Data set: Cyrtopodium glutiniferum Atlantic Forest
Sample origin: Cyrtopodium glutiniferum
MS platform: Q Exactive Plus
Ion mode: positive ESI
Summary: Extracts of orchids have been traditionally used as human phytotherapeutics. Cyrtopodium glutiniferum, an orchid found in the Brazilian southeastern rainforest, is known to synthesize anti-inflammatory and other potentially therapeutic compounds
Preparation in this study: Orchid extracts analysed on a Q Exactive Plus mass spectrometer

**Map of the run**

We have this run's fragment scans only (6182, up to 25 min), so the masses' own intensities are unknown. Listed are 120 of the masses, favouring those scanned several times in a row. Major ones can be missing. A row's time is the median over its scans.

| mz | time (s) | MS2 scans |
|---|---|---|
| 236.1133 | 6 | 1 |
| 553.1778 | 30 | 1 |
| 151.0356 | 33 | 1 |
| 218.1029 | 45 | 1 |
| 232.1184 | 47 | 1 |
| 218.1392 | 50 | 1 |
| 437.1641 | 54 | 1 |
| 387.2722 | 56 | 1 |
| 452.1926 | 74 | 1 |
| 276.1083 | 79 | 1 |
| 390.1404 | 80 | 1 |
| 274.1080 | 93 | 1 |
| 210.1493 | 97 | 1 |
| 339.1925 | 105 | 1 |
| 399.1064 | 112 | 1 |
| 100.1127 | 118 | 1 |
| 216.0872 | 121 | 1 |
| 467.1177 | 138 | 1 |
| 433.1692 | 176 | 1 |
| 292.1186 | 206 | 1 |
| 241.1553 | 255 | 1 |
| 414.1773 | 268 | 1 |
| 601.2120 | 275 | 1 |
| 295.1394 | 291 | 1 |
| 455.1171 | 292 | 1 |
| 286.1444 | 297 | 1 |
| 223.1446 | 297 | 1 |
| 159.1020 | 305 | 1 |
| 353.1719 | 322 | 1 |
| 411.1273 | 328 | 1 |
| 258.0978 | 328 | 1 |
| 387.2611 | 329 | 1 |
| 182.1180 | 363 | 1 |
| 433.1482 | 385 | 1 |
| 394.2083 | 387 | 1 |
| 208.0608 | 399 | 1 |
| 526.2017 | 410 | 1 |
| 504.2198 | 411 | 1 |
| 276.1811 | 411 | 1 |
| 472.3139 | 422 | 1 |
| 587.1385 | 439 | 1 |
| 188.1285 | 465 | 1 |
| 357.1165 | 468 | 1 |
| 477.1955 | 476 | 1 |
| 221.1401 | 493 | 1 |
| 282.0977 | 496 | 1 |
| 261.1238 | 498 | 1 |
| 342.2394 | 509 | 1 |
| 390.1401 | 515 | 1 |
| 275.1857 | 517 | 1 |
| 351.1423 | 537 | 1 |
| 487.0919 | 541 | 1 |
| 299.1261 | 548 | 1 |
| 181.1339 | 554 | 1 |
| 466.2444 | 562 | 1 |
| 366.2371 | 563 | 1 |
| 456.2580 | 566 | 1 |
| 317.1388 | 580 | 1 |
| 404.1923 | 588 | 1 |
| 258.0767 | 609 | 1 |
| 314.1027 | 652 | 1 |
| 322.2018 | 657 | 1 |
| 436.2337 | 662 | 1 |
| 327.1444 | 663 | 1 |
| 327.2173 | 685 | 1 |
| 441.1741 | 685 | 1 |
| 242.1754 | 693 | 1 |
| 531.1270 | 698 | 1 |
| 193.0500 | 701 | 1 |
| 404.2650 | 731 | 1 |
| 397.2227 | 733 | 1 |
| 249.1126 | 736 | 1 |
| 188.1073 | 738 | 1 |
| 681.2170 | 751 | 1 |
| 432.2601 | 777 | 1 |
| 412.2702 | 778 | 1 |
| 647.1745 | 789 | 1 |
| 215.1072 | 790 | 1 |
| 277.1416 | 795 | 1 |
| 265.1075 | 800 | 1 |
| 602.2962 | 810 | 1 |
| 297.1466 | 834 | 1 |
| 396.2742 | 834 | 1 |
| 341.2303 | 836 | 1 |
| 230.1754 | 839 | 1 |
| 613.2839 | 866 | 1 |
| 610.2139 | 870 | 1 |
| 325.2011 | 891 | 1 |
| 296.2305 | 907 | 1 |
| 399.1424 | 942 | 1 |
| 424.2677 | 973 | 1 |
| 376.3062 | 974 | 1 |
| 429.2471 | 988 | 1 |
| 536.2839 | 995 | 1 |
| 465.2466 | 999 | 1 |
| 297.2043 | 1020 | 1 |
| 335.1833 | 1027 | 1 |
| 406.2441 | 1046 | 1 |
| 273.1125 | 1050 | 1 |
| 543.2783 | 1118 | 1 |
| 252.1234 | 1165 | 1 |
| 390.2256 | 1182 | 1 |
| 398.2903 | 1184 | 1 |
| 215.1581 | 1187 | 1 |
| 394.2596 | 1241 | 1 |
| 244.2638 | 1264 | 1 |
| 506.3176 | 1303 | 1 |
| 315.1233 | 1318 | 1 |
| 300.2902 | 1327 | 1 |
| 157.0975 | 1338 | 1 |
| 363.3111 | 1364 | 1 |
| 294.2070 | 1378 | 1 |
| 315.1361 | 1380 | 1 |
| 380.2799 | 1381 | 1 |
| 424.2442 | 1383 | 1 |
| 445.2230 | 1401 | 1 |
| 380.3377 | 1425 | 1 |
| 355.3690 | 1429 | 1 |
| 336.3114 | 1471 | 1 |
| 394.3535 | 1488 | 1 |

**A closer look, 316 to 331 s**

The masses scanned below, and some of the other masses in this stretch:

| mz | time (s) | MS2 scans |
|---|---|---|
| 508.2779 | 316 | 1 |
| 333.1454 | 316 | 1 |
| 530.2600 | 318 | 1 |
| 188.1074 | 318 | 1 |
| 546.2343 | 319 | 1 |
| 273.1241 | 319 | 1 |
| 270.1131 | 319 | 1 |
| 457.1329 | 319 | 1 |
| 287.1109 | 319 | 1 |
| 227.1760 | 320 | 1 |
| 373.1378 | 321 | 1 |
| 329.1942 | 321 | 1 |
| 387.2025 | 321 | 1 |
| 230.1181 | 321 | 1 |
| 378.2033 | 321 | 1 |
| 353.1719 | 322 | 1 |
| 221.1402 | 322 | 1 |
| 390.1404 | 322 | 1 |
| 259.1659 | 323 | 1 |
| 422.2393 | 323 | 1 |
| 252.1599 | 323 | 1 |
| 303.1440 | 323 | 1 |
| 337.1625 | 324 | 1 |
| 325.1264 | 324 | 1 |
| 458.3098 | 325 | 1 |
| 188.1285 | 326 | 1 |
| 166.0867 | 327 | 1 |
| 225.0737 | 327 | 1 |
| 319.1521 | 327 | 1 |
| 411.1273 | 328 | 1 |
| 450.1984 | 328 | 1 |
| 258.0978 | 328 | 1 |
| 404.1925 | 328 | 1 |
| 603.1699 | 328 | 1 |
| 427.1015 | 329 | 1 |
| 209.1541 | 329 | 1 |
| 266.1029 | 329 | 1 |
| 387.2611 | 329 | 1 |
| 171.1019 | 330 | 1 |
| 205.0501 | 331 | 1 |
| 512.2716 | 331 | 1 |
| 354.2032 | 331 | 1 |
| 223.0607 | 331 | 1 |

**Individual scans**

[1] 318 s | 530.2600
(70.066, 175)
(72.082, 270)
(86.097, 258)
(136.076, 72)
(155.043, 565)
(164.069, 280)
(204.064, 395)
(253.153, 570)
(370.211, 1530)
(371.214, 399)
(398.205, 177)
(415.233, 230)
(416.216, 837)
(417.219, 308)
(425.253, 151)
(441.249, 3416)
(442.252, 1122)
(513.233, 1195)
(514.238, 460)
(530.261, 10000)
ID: Ion C24H37N5NaO7+, likely [M+Na]+ of C24H37N5O7; structure open. Confidence 1.00. Class: Polypeptides.
Peak assignments: m/z 530.261 C24H37N5NaO7+ (precursor) | m/z 441.249 C22H34N4NaO4+ | m/z 416.216 C17H30N5O7+ | m/z 415.233 C20H32N4NaO4+ | m/z 398.205 C17H28N5O6+ | m/z 253.153 C11H22N2NaO3+ | m/z 204.064 C9H11NNaO3+ | m/z 164.069 C7H11NNaO2+ | m/z 155.043 C4H8N2NaO3+ | m/z 86.097 C5H12N+ | m/z 72.082 C4H10N+ | m/z 70.066 C4H8N+

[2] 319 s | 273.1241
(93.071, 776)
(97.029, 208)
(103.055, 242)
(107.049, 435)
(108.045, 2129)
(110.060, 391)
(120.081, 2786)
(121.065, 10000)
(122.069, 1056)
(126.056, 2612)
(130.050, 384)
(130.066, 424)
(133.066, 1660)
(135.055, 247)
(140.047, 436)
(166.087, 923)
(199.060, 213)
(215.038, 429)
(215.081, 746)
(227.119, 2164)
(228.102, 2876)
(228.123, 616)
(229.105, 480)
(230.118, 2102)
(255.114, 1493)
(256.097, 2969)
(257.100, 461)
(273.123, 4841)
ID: Composition C15H17N2O3+; not identified further. Confidence 1.00.
Peak assignments: m/z 273.123 C15H17N2O3+ (precursor) | m/z 255.114 C15H15N2O2+ | m/z 230.118 C14H16NO2+ | m/z 228.102 C14H14NO2+ | m/z 227.119 C14H15N2O+ | m/z 166.087 C9H12NO2+ | m/z 133.066 C9H9O+ | m/z 130.066 C9H8N+ | m/z 126.056 C6H8NO2+ | m/z 121.065 C8H9O+ | m/z 120.081 C8H10N+ | m/z 108.045 C6H6NO+ | m/z 107.049 C7H7O+ | m/z 93.071 C7H9+

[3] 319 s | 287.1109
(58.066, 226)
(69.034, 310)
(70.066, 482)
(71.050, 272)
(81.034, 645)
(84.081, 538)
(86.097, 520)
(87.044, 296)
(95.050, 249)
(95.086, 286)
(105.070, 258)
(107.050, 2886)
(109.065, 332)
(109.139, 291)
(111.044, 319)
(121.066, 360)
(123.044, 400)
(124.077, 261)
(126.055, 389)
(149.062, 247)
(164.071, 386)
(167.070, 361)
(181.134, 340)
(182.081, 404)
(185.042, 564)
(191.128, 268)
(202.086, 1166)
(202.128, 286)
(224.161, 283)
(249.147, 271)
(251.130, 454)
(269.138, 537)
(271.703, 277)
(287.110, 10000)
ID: Small ions: 126.055 C6H8NO2+, 124.077 C7H10NO+, 121.066 C8H9O+, 111.044 C6H7O2+, 109.065 C7H9O+, 107.050 C7H7O+, 105.070 C8H9+, 95.086 C7H11+, 95.050 C6H7O+, 87.044 C4H7O2+, 86.097 C5H12N+, 84.081 C5H10N+, 81.034 C5H5O+, 71.050 C4H7O+, 70.066 C4H8N+, 69.034 C4H5O+, 58.066 C3H8N+. Possible markers: 86.097 (leucine or isoleucine immonium), 84.081 (lysine or pipecolate immonium), 70.066 (proline immonium).

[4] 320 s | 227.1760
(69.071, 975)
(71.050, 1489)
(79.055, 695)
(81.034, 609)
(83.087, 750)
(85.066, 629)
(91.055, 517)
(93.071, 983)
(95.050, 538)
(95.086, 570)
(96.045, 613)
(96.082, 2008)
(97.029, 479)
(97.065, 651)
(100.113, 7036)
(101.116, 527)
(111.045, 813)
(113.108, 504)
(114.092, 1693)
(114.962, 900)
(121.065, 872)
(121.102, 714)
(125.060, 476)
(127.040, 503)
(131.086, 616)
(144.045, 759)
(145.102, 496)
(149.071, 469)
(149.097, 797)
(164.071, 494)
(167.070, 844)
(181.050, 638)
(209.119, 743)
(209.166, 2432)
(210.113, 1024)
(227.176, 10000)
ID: Best ion formula, uncertain: C12H23N2O2+. Confidence 0.90.
Peak assignments: m/z 227.176 C12H23N2O2+ (precursor) | m/z 209.166 C12H21N2O+ | m/z 149.097 C10H13O+ | m/z 145.102 C11H13+ | m/z 131.086 C10H11+ | m/z 125.060 C7H9O2+ | m/z 121.102 C9H13+ | m/z 121.065 C8H9O+ | m/z 114.092 C6H12NO+ | m/z 113.108 C6H13N2+ | m/z 111.045 C6H7O2+ | m/z 100.113 C6H14N+ | m/z 97.065 C6H9O+ | m/z 97.029 C5H5O2+ | m/z 96.082 C6H10N+ | m/z 96.045 C5H6NO+ | m/z 95.086 C7H11+ | m/z 95.050 C6H7O+ | m/z 93.071 C7H9+ | m/z 91.055 C7H7+ | m/z 85.066 C5H9O+ | m/z 83.087 C6H11+ | m/z 81.034 C5H5O+ | m/z 79.055 C6H7+ | m/z 71.050 C4H7O+ | m/z 69.071 C5H9+

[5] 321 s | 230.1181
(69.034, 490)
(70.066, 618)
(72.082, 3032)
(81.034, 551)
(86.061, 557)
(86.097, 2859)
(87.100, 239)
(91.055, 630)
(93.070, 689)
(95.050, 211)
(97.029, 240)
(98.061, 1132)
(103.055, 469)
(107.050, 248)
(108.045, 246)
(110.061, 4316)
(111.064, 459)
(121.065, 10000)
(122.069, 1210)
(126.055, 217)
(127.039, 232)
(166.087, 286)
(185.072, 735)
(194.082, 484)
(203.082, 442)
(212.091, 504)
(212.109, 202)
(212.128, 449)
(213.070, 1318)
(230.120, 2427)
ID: Composition C14H16NO2+; not identified further. Confidence 0.99.
Peak assignments: m/z 230.120 C14H16NO2+ (precursor) | m/z 121.065 C8H9O+ | m/z 110.061 C6H8NO+ | m/z 103.055 C8H7+ | m/z 98.061 C5H8NO+ | m/z 93.070 C7H9+ | m/z 91.055 C7H7+ | m/z 86.061 C4H8NO+ | m/z 81.034 C5H5O+ | m/z 72.082 C4H10N+ | m/z 70.066 C4H8N+ | m/z 69.034 C4H5O+

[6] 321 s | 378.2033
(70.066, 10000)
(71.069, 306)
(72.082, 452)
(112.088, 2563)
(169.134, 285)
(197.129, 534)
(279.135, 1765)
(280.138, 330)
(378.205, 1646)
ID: Ion C19H28N3O5+, likely [M+H]+ of C19H27N3O5; structure open. Confidence 0.97. Class: Carboxylic acids and derivatives.
Peak assignments: m/z 378.205 C19H28N3O5+ (precursor) | m/z 279.135 C14H19N2O4+ | m/z 197.129 C10H17N2O2+ | m/z 112.088 C5H10N3+ | m/z 72.082 C4H10N+ | m/z 70.066 C4H8N+
Structure candidates for C19H27N3O5 [M+H]+, most likely first: Val-Pro-Tyr, CC(C)C(N)C(=O)N1CCCC1C(=O)NC(Cc1ccc(O)cc1)C(=O)O: 51% | something else: 49%

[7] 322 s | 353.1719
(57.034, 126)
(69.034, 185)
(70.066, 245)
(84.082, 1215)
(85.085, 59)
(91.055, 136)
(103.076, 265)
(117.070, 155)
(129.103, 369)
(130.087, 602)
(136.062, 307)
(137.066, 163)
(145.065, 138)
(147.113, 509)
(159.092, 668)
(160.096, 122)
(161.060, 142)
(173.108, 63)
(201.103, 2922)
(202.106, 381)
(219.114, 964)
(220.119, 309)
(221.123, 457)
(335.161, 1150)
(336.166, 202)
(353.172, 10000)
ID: Small ions: 159.092 C10H11N2+, 147.113 C6H15N2O2+, 136.062 C5H6N5+, 130.087 C6H12NO2+, 129.103 C6H13N2O+, 117.070 C9H9+, 103.076 C5H11O2+, 84.082 C5H10N+, 70.066 C4H8N+, 69.034 C4H5O+. Possible markers: 159.092 (tryptophan immonium), 84.082 (lysine or pipecolate immonium).

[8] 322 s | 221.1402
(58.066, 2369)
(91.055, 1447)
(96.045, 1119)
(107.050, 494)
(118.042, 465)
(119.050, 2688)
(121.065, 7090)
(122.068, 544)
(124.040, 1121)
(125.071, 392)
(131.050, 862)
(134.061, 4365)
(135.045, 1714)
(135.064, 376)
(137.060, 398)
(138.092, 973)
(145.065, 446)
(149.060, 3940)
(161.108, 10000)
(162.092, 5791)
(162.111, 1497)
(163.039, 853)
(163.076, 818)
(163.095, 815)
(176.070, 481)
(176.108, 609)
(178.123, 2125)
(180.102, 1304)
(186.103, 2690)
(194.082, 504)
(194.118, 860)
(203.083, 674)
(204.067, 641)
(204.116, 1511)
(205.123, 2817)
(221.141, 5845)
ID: Formula only (level 4): ion C11H17N4O+; adduct uncertain.
Peak assignments: m/z 221.141 C11H17N4O+ (precursor) | m/z 205.123 C11H15N3O+• | m/z 186.103 C11H12N3+ | m/z 180.102 C8H12N4O+• | m/z 162.092 C10H12NO+ | m/z 161.108 C10H13N2+ | m/z 138.092 C8H12NO+ | m/z 134.061 C8H8NO+ | m/z 131.050 C9H7O+ | m/z 121.065 C8H9O+ | m/z 119.050 C8H7O+ | m/z 107.050 C7H7O+ | m/z 96.045 C5H6NO+ | m/z 91.055 C7H7+ | m/z 58.066 C3H8N+

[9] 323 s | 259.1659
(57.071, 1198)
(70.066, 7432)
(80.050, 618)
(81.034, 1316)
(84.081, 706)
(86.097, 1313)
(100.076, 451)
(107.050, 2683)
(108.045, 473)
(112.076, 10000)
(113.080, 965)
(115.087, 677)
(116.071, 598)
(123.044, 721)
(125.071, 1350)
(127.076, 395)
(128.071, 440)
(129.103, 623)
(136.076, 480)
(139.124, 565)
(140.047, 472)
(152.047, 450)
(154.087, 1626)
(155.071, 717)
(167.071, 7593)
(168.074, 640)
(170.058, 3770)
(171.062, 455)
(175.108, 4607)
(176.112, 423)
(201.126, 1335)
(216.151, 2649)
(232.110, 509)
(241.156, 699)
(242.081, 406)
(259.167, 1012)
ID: Composition C12H23N2O4+; not identified further. Confidence 0.99. Class: Carboxylic acids and derivatives.
Peak assignments: m/z 259.167 C12H23N2O4+ (precursor) | m/z 241.156 C12H21N2O3+ | m/z 175.108 C7H15N2O3+ | m/z 170.058 C8H10O4+• | m/z 167.071 C9H11O3+ | m/z 155.071 C8H11O3+ | m/z 154.087 C8H12NO2+ | m/z 139.124 C8H15N2+ | m/z 136.076 C8H10NO+ | m/z 129.103 C6H13N2O+ | m/z 128.071 C6H10NO2+ | m/z 125.071 C6H9N2O+ | m/z 123.044 C7H7O2+ | m/z 116.071 C5H10NO2+ | m/z 115.087 C5H11N2O+ | m/z 112.076 C6H10NO+ | m/z 108.045 C6H6NO+ | m/z 107.050 C7H7O+ | m/z 100.076 C5H10NO+ | m/z 86.097 C5H12N+ | m/z 84.081 C5H10N+ | m/z 81.034 C5H5O+ | m/z 80.050 C5H6N+ | m/z 70.066 C4H8N+ | m/z 57.071 C4H9+

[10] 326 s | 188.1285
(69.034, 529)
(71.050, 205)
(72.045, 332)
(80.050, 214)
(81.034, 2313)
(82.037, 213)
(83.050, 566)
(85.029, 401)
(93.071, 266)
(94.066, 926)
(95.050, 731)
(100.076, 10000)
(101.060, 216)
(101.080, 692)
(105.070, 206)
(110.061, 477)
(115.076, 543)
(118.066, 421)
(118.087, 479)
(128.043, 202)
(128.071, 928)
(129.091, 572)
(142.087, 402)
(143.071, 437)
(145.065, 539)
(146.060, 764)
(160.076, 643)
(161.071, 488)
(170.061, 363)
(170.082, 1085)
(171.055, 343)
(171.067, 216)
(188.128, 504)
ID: Ion C9H18NO3+, likely [M+H]+ of C9H17NO3; structure open. Confidence 0.84.
Peak assignments: m/z 188.128 C9H18NO3+ (precursor) | m/z 143.071 C7H11O3+ | m/z 142.087 C7H12NO2+ | m/z 129.091 C7H13O2+ | m/z 128.071 C6H10NO2+ | m/z 118.087 C5H12NO2+ | m/z 118.066 C8H8N+ | m/z 115.076 C6H11O2+ | m/z 110.061 C6H8NO+ | m/z 100.076 C5H10NO+ | m/z 95.050 C6H7O+ | m/z 94.066 C6H8N+ | m/z 85.029 C4H5O2+ | m/z 83.050 C5H7O+ | m/z 81.034 C5H5O+ | m/z 69.034 C4H5O+

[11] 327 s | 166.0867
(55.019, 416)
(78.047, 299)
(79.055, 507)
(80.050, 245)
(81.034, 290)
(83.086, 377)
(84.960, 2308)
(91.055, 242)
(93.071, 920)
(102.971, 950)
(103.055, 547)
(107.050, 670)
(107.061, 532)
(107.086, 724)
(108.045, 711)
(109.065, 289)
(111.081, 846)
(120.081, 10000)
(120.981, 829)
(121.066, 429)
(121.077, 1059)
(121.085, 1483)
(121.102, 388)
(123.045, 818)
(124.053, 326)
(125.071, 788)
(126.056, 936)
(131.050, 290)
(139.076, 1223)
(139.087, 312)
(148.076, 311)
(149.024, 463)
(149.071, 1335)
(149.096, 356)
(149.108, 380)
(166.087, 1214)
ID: Ion C9H12NO2+, likely [M+H]+ of C9H11NO2; structure open. Confidence 0.84.
Peak assignments: m/z 166.087 C9H12NO2+ (precursor) | m/z 139.076 C8H11O2+ | m/z 126.056 C6H8NO2+ | m/z 123.045 C7H7O2+ | m/z 121.066 C8H9O+ | m/z 120.081 C8H10N+ | m/z 111.081 C7H11O+ | m/z 108.045 C6H6NO+ | m/z 107.086 C8H11+ | m/z 107.050 C7H7O+ | m/z 103.055 C8H7+ | m/z 93.071 C7H9+ | m/z 79.055 C6H7+ | m/z 55.019 C3H3O+
Structure candidates, most likely first: Cinnamic acid, O=C(O)C=Cc1ccccc1 as [M+NH4]+: 10% | Phenylalanine, NC(Cc1ccccc1)C(=O)O as [M+H]+: 5% | something else: 85%

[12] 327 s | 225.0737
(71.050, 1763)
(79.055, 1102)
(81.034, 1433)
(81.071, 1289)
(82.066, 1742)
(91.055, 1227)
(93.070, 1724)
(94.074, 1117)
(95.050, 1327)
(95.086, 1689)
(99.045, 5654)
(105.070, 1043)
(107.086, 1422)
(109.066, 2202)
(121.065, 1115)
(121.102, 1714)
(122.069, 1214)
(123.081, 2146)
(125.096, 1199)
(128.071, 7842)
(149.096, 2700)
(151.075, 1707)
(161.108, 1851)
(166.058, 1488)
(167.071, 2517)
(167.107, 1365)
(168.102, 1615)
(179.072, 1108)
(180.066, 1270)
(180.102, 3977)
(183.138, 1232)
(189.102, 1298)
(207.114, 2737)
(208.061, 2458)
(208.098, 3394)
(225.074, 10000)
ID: Composition C9H14NaO5+; not identified further. This ion alone may not settle the call.

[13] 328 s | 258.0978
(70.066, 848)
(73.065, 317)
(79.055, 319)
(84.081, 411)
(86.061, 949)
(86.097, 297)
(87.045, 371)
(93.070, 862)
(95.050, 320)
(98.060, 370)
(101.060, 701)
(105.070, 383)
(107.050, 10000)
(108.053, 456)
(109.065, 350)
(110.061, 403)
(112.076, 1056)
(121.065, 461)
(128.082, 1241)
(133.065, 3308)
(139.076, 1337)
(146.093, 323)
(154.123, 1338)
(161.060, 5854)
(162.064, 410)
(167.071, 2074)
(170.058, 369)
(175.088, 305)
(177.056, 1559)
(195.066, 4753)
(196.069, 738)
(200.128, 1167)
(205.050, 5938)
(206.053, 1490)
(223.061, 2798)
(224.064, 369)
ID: Ion C11H16NO6+, likely [M+NH4]+ of C11H12O6; structure open. Confidence 0.94.
Peak assignments: m/z 223.061 C11H11O5+ | m/z 205.050 C11H9O4+ | m/z 195.066 C10H11O4+ | m/z 177.056 C10H9O3+ | m/z 167.071 C9H11O3+ | m/z 161.060 C10H9O2+ | m/z 139.076 C8H11O2+ | m/z 133.065 C9H9O+ | m/z 121.065 C8H9O+ | m/z 107.050 C7H7O+ | m/z 101.060 C5H9O2+ | m/z 93.070 C7H9+
Structure candidates for C11H12O6 [M+NH4]+, most likely first: Eucomic acid, O=C(O)CC(O)(Cc1ccc(O)cc1)C(=O)O: 31% | something else: 69%

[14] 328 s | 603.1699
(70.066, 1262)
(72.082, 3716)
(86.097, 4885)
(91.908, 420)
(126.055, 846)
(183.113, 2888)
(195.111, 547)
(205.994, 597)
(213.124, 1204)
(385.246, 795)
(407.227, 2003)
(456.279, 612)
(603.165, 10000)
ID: Small ions: 126.055 C6H8NO2+, 86.097 C5H12N+. Possible markers: 86.097 (leucine or isoleucine immonium).

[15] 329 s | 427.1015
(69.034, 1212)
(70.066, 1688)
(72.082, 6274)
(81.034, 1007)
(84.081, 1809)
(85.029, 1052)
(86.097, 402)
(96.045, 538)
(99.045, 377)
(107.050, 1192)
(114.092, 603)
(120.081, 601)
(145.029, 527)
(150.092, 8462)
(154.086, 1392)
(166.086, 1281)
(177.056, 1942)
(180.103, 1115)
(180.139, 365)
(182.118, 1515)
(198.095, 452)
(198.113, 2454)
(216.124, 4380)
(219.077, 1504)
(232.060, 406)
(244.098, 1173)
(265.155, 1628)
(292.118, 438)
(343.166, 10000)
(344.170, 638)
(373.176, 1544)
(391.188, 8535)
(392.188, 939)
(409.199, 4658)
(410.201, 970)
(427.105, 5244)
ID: Small ions: 150.092 C9H12NO+, 120.081 C8H10N+, 114.092 C6H12NO+, 107.050 C7H7O+, 96.045 C5H6NO+, 85.029 C4H5O2+, 84.081 C5H10N+, 81.034 C5H5O+, 72.082 C4H10N+, 70.066 C4H8N+, 69.034 C4H5O+. Possible markers: 84.081 (lysine or pipecolate immonium), 70.066 (proline immonium).

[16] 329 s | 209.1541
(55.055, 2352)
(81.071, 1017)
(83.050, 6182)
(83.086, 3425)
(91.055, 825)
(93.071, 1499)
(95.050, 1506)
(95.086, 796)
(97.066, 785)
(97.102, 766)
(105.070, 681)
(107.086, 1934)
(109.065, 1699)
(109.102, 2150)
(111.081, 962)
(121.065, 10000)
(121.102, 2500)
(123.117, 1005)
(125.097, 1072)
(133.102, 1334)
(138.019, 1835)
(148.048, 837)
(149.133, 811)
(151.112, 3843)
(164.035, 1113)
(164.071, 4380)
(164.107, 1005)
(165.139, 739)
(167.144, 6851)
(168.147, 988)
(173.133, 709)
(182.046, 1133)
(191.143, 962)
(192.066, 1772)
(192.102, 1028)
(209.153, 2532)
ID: Composition C13H21O2+; not identified further. Confidence 1.00.
Peak assignments: m/z 209.153 C13H21O2+ (precursor) | m/z 191.143 C13H19O+ | m/z 173.133 C13H17+ | m/z 167.144 C11H19O+ | m/z 151.112 C10H15O+ | m/z 149.133 C11H17+ | m/z 133.102 C10H13+ | m/z 125.097 C8H13O+ | m/z 123.117 C9H15+ | m/z 121.102 C9H13+ | m/z 121.065 C8H9O+ | m/z 111.081 C7H11O+ | m/z 109.102 C8H13+ | m/z 109.065 C7H9O+ | m/z 107.086 C8H11+ | m/z 105.070 C8H9+ | m/z 97.102 C7H13+ | m/z 97.066 C6H9O+ | m/z 95.086 C7H11+ | m/z 95.050 C6H7O+ | m/z 93.071 C7H9+ | m/z 91.055 C7H7+ | m/z 83.086 C6H11+ | m/z 83.050 C5H7O+ | m/z 81.071 C6H9+ | m/z 55.055 C4H7+

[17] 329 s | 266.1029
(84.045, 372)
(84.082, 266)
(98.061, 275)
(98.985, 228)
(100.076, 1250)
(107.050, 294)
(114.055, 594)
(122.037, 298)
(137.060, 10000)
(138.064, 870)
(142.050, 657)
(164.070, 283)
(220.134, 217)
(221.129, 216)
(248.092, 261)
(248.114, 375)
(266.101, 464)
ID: Ion C13H16NO5+, likely [M+H]+ of C13H15NO5; structure open. Confidence 0.91.
Peak assignments: m/z 266.101 C13H16NO5+ (precursor) | m/z 142.050 C6H8NO3+ | m/z 137.060 C8H9O2+ | m/z 114.055 C5H8NO2+ | m/z 100.076 C5H10NO+

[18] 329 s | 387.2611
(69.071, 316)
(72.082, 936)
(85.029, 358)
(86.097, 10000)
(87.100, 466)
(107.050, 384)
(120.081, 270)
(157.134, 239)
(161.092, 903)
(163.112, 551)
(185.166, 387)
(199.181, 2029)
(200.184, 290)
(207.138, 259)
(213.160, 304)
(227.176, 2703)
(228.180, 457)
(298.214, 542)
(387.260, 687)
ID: Ion C18H35N4O5+, likely [M+H]+ of C18H34N4O5; structure open. Confidence 0.98. Class: Polypeptides.
Peak assignments: m/z 387.260 C18H35N4O5+ (precursor) | m/z 298.214 C15H28N3O3+ | m/z 227.176 C12H23N2O2+ | m/z 199.181 C11H23N2O+ | m/z 163.112 C11H15O+ | m/z 161.092 C6H13N2O3+ | m/z 86.097 C5H12N+ | m/z 72.082 C4H10N+
Structure candidates for C18H34N4O5 [M+H]+, most likely first: CCC(C)C(NC(=O)C(N)CC(C)C)C(=O)NC(C)C(=O)NC(C)C(=O)O (in silico): 4% | CCC(C)C(N)C(=O)NC(CC(C)C)C(=O)NC(C)C(=O)NC(C)C(=O)O (in silico): 4% | CCC(C)C(N)C(=O)NC(C(=O)NC(C)C(=O)NC(C)C(=O)O)C(C)CC (in silico): 4% | something else: 88%

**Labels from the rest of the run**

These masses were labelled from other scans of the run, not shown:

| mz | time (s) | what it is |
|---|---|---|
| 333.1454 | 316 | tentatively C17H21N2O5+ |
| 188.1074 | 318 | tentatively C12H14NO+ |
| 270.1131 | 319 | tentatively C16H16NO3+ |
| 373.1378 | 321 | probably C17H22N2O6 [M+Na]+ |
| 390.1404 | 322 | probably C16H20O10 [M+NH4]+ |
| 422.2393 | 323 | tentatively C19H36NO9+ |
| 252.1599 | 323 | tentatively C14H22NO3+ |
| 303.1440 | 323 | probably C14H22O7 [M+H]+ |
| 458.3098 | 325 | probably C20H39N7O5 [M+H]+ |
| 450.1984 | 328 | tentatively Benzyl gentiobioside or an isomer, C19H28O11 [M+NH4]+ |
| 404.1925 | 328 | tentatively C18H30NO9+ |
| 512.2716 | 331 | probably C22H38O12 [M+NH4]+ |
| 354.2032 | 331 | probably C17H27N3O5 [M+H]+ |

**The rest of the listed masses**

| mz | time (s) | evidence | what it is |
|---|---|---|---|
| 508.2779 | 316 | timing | probably [M+H]+ of the molecule that gives 530.2600 (C24H37N5O7) |
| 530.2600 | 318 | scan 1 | probably C24H37N5O7 [M+Na]+ |
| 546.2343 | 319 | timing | probably [M+K]+ of the molecule that gives 530.2600 (C24H37N5O7) |
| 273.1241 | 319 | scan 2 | C15H17N2O3+ |
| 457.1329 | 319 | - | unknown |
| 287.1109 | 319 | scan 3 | unknown |
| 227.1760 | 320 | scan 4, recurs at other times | tentatively C12H23N2O2+ (perhaps background, or a peak's tail) |
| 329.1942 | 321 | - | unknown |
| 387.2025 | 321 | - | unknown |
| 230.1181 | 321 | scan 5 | C14H16NO2+ |
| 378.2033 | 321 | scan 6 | probably C19H27N3O5 [M+H]+ |
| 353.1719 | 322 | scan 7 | unknown |
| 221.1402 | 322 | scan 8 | C11H17N4O+ |
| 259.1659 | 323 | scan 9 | C12H23N2O4+ |
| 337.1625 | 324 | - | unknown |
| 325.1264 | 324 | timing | probably [M+Na]+ of the molecule that gives 303.1440 (C14H22O7) |
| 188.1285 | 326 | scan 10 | probably C9H17NO3 [M+H]+ |
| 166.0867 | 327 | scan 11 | probably C9H11NO2 [M+H]+ |
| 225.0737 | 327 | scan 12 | probably C9H14NaO5+ |
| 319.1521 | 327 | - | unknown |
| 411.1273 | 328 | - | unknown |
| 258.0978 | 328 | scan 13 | probably C11H12O6 [M+NH4]+ |
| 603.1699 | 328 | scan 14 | unknown |
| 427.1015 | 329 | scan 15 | unknown |
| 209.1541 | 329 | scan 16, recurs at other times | C13H21O2+ (perhaps background, or a peak's tail) |
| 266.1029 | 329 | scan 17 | probably C13H15NO5 [M+H]+ |
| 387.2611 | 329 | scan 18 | probably C18H34N4O5 [M+H]+ |
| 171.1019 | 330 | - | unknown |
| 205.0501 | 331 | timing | probably [M+H-2H2O]+ of the molecule that gives 258.0978 (C11H12O6) |
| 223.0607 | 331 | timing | probably [M+H-H2O]+ of the molecule that gives 258.0978 (C11H12O6) |

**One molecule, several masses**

- At 318 s, 3 masses probably come from one molecule, C24H37N5O7: 530.2600 [M+Na]+, 508.2779 [M+H]+ and 546.2343 [M+K]+.
- At 323 s, 2 masses probably come from one molecule, C14H22O7: 303.1440 [M+H]+ and 325.1264 [M+Na]+.
- At 328 s, 3 masses probably come from one molecule, C11H12O6: 258.0978 [M+NH4]+, 223.0607 [M+H-H2O]+ and 205.0501 [M+H-2H2O]+.